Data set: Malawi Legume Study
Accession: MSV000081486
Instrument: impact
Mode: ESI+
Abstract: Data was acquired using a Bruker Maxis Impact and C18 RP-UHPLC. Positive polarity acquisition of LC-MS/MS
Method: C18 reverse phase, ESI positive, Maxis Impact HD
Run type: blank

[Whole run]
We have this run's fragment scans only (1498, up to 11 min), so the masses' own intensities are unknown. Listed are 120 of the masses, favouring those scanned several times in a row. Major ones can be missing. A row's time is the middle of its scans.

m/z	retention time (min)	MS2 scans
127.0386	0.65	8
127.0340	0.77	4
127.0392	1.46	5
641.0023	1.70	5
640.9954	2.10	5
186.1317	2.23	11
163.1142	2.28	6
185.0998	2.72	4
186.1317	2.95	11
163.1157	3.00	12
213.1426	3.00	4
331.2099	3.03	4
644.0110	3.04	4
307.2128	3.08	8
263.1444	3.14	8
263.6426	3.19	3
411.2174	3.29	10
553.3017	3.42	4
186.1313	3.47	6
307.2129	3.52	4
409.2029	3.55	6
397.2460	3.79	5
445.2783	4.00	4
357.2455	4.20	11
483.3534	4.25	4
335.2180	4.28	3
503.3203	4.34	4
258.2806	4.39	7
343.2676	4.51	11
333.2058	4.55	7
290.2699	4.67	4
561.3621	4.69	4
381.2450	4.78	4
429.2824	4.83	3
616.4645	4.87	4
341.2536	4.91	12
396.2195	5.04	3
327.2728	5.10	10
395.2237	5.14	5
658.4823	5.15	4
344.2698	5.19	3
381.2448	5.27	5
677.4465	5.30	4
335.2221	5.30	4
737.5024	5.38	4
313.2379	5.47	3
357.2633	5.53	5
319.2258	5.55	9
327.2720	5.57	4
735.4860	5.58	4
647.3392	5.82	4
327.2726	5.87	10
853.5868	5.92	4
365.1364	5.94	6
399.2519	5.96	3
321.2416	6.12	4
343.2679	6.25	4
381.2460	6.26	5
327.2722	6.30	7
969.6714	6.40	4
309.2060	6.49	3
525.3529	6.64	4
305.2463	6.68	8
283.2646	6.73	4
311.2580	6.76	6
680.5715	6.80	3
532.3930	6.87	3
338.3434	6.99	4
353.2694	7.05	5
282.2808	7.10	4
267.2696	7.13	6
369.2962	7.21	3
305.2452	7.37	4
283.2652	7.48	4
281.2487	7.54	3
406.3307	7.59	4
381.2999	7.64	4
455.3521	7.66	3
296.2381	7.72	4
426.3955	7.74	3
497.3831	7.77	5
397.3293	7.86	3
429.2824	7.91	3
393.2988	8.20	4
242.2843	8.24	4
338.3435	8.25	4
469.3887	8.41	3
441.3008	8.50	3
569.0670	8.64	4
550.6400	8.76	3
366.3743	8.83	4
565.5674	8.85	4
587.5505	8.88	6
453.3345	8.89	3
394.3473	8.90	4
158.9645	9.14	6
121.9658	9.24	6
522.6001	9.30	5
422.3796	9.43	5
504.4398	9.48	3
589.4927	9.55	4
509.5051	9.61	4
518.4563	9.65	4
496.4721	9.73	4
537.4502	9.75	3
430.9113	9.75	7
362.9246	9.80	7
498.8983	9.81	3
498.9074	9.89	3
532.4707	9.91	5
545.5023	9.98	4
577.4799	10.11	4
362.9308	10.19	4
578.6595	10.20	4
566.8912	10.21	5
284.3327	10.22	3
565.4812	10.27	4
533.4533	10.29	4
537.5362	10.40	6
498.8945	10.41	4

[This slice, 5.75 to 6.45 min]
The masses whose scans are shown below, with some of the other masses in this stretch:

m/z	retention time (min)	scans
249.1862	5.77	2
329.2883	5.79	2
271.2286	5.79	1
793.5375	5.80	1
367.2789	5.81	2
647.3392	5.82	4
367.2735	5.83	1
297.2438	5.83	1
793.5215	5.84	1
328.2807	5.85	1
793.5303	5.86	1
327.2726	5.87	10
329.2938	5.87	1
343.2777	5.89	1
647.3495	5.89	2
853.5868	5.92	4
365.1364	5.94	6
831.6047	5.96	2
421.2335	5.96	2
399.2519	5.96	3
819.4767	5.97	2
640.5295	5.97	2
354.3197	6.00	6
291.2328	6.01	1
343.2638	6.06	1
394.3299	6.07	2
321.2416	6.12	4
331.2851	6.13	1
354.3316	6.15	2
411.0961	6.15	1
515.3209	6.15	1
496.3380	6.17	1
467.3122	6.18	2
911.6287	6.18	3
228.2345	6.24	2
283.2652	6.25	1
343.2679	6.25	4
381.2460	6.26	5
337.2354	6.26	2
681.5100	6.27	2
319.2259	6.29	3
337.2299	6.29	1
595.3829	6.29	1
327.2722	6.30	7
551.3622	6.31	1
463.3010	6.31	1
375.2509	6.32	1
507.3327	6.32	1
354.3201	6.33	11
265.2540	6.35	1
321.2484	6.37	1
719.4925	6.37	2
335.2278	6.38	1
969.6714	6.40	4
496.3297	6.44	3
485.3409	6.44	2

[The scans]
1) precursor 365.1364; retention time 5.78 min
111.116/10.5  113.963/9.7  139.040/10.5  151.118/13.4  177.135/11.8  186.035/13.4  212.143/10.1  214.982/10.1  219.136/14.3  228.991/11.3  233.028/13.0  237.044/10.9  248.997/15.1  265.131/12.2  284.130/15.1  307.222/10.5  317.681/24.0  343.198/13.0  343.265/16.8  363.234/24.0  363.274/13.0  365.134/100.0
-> Composition C20H22NaO5+; not identified further. Another ion of the same compound would help confirm this. Much of the strong signal is not assigned to this ion.

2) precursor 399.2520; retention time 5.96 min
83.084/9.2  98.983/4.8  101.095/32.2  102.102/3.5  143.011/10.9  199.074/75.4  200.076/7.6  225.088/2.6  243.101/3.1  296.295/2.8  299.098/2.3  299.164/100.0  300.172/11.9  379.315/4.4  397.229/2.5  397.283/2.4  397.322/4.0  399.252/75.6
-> Neutral formula C18H39O7P ([M+H]+); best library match Tri(butoxyethyl)phosphate, SMILES CCCCOCCOP(=O)(OCCOCCCC)OCCOCCCC.
Peak assignments: 399.252 C18H40O7P+ (precursor); 299.164 C12H28O6P+ (piece *OP(=O)(OCCOCCCC)OCCOCCCC); 243.101 C8H20O6P+; 225.088 C8H18O5P+; 143.011 C2H8O5P+; 101.095 C6H13O+ (piece *CCOCCCC)

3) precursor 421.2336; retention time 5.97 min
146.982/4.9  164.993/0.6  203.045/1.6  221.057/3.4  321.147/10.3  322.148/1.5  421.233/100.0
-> Comes out with scan 2, and the two masses fit one molecule, C18H39O7P, as [M+H]+ there and [M+Na]+ here. So this ion is probably C18H39NaO7P+.

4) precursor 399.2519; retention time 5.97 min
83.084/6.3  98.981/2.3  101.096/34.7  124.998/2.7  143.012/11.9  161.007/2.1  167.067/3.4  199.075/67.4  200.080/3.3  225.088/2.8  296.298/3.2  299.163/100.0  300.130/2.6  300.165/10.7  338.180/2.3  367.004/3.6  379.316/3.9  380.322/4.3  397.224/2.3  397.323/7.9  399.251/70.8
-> [M+H]+ of C18H39O7P. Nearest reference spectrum Tri(butoxyethyl)phosphate, O(CCCC)CCOP(=O)(OCCOCCCC)OCCOCCCC; the fit is partial, so an isomer is as likely.
Peak assignments: 399.251 C18H40O7P+ (precursor); 299.163 C12H28O6P+; 225.088 C8H18O5P+; 143.012 C2H8O5P+; 101.096 C6H13O+

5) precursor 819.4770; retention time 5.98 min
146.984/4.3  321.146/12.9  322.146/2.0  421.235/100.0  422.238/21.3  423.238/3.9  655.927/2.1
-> Appears at about the same time as scan 2, and together they fit one molecule, C18H39O7P, as [M+H]+ there and [2M+Na]+ here. That would make the ion C36H78NaO14P2+.
Peak assignments: 146.984 C4H4O4P+

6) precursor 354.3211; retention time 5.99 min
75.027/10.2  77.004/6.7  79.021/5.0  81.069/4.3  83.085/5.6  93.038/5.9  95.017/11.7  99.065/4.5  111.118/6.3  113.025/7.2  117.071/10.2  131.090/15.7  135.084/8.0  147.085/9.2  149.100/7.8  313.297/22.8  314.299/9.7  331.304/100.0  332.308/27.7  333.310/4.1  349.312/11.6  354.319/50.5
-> By mass alone: 111.118 C8H15+, 83.085 C6H11+. No confident formula. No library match.

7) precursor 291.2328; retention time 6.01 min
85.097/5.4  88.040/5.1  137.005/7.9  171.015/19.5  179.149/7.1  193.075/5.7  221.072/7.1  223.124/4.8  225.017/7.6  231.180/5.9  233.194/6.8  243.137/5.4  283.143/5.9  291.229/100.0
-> Tentative composition C19H31O2+. This scan alone may not settle the call.

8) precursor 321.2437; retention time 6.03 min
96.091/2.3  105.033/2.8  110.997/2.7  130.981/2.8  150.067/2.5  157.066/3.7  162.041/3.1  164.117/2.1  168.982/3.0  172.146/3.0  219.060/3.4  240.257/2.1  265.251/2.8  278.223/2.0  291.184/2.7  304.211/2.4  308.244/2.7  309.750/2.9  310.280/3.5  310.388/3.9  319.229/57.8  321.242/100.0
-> Composition C20H33O3+; not identified further. This scan alone may not settle the call.

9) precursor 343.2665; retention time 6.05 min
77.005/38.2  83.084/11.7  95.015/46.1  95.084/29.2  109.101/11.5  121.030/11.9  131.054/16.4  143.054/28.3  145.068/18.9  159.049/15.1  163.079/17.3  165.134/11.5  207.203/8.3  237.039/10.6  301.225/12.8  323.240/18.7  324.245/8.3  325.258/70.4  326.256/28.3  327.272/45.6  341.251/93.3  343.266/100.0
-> Neutral losses: H2O to 325.258. By mass alone: 109.101 C8H13+. Tentative formulas, best first: C20H39O2S+, score 0.15. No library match.

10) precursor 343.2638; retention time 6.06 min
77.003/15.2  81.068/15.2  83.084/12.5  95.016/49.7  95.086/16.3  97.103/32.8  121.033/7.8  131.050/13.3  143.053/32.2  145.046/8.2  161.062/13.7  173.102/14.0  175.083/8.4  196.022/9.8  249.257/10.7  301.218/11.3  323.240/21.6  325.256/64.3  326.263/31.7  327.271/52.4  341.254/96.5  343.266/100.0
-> Tentative composition C20H39O2S+.

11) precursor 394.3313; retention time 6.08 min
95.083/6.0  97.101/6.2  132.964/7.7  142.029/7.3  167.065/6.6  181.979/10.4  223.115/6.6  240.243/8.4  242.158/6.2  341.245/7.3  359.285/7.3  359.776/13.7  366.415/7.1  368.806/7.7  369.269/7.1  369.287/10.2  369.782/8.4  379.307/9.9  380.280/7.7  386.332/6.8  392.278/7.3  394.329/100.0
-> Composition C24H44NO3+; not identified further. This scan alone may not settle the call.

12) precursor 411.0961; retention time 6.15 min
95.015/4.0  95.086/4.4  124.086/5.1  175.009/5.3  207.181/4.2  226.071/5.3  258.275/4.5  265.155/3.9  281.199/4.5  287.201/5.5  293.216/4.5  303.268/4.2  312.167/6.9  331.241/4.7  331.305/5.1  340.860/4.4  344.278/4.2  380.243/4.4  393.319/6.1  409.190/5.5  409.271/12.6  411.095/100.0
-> By mass alone: 95.086 C7H11+. No confident formula. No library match.

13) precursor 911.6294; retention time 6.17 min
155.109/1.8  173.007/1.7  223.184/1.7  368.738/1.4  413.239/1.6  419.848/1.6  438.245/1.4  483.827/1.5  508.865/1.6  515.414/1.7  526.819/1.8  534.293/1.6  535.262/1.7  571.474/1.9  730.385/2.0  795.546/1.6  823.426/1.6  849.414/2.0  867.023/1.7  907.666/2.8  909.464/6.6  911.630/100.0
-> Tentative composition C45H92NaO16+. Another ion of the same compound would help confirm this.

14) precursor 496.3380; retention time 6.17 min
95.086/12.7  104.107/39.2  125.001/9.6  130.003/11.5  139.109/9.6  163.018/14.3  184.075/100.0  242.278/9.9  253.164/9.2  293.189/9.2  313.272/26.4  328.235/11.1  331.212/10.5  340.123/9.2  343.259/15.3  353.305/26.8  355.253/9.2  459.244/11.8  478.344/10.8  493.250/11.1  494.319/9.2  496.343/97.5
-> lysophosphatidylcholine; LPC 16:0; C24H50NO7P; [M+H]+.
Peak assignments: 496.343 C24H51NO7P+ (precursor); 353.305 C22H41O3+; 313.272 C19H37O3+; 293.189 C14H30O4P+; 184.075 C12H10NO+; 125.001 C2H6O4P+; 104.107 C5H14NO+; 95.086 C7H11+

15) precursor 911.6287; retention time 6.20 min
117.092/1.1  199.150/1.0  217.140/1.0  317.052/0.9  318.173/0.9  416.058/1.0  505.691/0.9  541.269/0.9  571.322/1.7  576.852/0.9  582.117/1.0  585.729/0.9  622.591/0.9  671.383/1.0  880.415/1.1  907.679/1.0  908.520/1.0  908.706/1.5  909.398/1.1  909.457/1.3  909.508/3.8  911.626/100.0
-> Composition C45H92NaO16+; not identified further. Another ion of the same compound would help confirm this.

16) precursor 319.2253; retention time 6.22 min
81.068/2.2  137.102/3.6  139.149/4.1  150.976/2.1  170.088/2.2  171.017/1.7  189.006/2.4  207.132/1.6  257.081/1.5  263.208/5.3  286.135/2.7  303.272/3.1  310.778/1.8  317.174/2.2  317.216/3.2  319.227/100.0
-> Tentative composition C20H31O3+. This scan alone may not settle the call.

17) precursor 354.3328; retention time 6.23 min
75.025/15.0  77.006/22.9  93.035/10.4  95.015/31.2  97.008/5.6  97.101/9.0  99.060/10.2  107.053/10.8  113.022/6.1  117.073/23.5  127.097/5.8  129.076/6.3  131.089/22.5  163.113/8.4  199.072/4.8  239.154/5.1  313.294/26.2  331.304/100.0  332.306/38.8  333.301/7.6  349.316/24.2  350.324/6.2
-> By mass alone: 97.101 C7H13+. No confident formula. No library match.

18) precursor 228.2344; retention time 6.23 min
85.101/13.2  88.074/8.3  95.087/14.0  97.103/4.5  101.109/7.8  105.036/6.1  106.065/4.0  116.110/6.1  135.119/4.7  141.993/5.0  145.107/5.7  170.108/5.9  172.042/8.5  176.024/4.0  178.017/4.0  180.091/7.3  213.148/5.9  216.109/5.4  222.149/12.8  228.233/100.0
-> Tentative composition C14H30NO+. This scan alone may not settle the call.

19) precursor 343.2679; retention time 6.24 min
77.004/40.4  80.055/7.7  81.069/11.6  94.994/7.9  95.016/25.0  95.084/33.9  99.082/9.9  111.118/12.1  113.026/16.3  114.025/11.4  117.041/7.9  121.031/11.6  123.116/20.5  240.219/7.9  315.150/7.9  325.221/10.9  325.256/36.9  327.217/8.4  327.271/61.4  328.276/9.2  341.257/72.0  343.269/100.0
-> Neutral losses: H2O to 325.256. By mass alone: 111.118 C8H15+, 99.082 C6H11O+. No confident formula. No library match.

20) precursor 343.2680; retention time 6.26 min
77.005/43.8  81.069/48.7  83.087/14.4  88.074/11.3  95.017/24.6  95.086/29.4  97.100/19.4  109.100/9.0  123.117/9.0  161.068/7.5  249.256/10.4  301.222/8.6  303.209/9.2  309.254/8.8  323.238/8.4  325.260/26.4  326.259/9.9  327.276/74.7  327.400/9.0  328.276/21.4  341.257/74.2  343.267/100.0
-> Neutral losses: C3H6 to 301.222. By mass alone: 123.117 C9H15+, 97.100 C7H13+, 95.086 C7H11+, 83.087 C6H11+. Tentative formulas, best first: C17H35N4O3+, score 0.46. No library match.

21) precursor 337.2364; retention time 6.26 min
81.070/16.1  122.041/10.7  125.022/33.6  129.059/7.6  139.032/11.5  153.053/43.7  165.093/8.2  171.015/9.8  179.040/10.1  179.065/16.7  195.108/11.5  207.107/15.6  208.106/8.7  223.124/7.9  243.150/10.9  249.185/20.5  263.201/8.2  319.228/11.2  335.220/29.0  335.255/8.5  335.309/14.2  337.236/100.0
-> Tentative composition C20H33O4+. This scan alone may not settle the call.

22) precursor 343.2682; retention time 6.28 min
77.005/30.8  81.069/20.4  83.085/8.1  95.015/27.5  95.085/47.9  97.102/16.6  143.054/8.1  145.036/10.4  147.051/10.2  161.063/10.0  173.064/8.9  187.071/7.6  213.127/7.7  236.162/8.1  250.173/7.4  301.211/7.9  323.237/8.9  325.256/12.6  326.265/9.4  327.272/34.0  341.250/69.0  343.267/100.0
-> Neutral losses: H2O to 325.256. By mass alone: 97.102 C7H13+, 95.085 C7H11+, 83.085 C6H11+. No confident formula. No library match.

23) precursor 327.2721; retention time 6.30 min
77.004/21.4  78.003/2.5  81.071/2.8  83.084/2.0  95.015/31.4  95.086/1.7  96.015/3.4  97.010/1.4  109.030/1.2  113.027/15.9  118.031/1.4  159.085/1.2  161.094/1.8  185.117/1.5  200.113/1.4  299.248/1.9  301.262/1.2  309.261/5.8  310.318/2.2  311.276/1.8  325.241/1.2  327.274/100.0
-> Neutral losses: H2O to 309.261. By mass alone: 95.086 C7H11+, 83.084 C6H11+, 81.071 C6H9+. No confident formula. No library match.

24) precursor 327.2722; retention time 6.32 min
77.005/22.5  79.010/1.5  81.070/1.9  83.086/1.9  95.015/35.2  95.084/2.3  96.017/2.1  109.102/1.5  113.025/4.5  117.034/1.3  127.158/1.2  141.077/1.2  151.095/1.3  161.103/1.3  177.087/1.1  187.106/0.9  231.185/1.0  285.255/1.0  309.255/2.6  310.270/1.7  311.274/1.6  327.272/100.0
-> By mass alone: 83.086 C6H11+, 81.070 C6H9+. No confident formula. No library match.

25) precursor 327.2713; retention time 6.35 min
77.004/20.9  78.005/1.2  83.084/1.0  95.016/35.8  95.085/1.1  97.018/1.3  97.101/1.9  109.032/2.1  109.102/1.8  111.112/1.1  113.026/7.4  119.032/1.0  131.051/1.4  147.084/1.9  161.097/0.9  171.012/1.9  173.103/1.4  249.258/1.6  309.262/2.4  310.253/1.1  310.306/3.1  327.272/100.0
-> By mass alone: 109.102 C8H13+, 97.101 C7H13+. No confident formula. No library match.

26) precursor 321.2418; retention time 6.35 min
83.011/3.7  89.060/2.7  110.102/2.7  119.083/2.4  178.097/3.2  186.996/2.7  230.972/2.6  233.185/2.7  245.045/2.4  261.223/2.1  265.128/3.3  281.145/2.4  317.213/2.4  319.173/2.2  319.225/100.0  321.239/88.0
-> Tentative formulas, best first: C20H33O3+, score 0.35. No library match.

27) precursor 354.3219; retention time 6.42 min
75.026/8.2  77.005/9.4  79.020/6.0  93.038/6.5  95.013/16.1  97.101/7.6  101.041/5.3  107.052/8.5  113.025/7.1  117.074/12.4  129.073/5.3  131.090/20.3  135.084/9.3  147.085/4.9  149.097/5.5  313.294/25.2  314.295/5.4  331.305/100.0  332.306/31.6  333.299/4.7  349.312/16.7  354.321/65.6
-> By mass alone: 149.097 C10H13O+, 97.101 C7H13+, 95.013 C5H3O2+. No confident formula. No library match.

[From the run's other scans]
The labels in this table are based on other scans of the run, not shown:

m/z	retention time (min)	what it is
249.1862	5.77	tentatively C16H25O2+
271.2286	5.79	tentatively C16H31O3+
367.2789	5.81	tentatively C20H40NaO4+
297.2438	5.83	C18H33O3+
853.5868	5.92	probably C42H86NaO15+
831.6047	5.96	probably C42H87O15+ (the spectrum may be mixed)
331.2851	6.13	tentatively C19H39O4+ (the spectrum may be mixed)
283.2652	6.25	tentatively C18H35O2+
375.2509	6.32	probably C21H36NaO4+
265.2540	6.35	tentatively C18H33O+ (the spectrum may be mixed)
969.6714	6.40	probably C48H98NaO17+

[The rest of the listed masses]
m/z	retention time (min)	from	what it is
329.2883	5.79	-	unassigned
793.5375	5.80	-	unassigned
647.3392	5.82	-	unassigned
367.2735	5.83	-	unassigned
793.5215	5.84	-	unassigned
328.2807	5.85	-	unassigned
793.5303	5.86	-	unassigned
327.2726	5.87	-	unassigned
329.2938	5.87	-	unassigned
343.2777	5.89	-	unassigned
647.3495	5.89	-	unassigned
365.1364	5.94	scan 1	probably C20H22NaO5+ (the spectrum may be mixed)
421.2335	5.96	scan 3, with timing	probably [M+Na]+ of the molecule that gives 399.2519 (putatively Tri(butoxyethyl)phosphate), usually a lab contaminant
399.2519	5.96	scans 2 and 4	putatively Tri(butoxyethyl)phosphate, C18H39O7P [M+H]+, usually a lab contaminant
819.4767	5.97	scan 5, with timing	probably [2M+Na]+ of the molecule that gives 399.2519 (putatively Tri(butoxyethyl)phosphate), usually a lab contaminant
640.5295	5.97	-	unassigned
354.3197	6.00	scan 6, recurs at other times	unassigned (perhaps background, or a peak's tail)
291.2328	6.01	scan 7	tentatively C19H31O2+
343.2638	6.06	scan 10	tentatively C20H39O2S+
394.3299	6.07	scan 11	probably C24H44NO3+
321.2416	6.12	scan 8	probably C20H33O3+
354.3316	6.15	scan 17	unassigned
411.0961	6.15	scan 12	unassigned
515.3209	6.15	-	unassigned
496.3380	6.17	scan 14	LPC 16:0, C24H50NO7P [M+H]+
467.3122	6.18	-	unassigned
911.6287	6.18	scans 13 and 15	tentatively C45H92NaO16+
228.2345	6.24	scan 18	tentatively C14H30NO+
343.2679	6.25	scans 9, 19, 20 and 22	unassigned
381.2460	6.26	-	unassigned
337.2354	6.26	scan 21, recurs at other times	tentatively C20H33O4+ (perhaps background, or a peak's tail)
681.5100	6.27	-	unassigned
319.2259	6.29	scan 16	tentatively C20H31O3+
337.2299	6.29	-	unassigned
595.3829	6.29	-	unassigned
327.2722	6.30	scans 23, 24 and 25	unassigned
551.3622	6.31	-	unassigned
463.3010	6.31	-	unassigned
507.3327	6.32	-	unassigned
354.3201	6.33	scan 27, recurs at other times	unassigned (perhaps background, or a peak's tail)
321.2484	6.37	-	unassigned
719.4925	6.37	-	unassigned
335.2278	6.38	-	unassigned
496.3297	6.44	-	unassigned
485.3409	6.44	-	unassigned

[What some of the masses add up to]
- At 5.96 min, 3 masses probably come from one molecule, putatively Tri(butoxyethyl)phosphate (C18H39O7P), usually a lab contaminant: 399.2519 [M+H]+, 421.2335 [M+Na]+ and 819.4767 [2M+Na]+.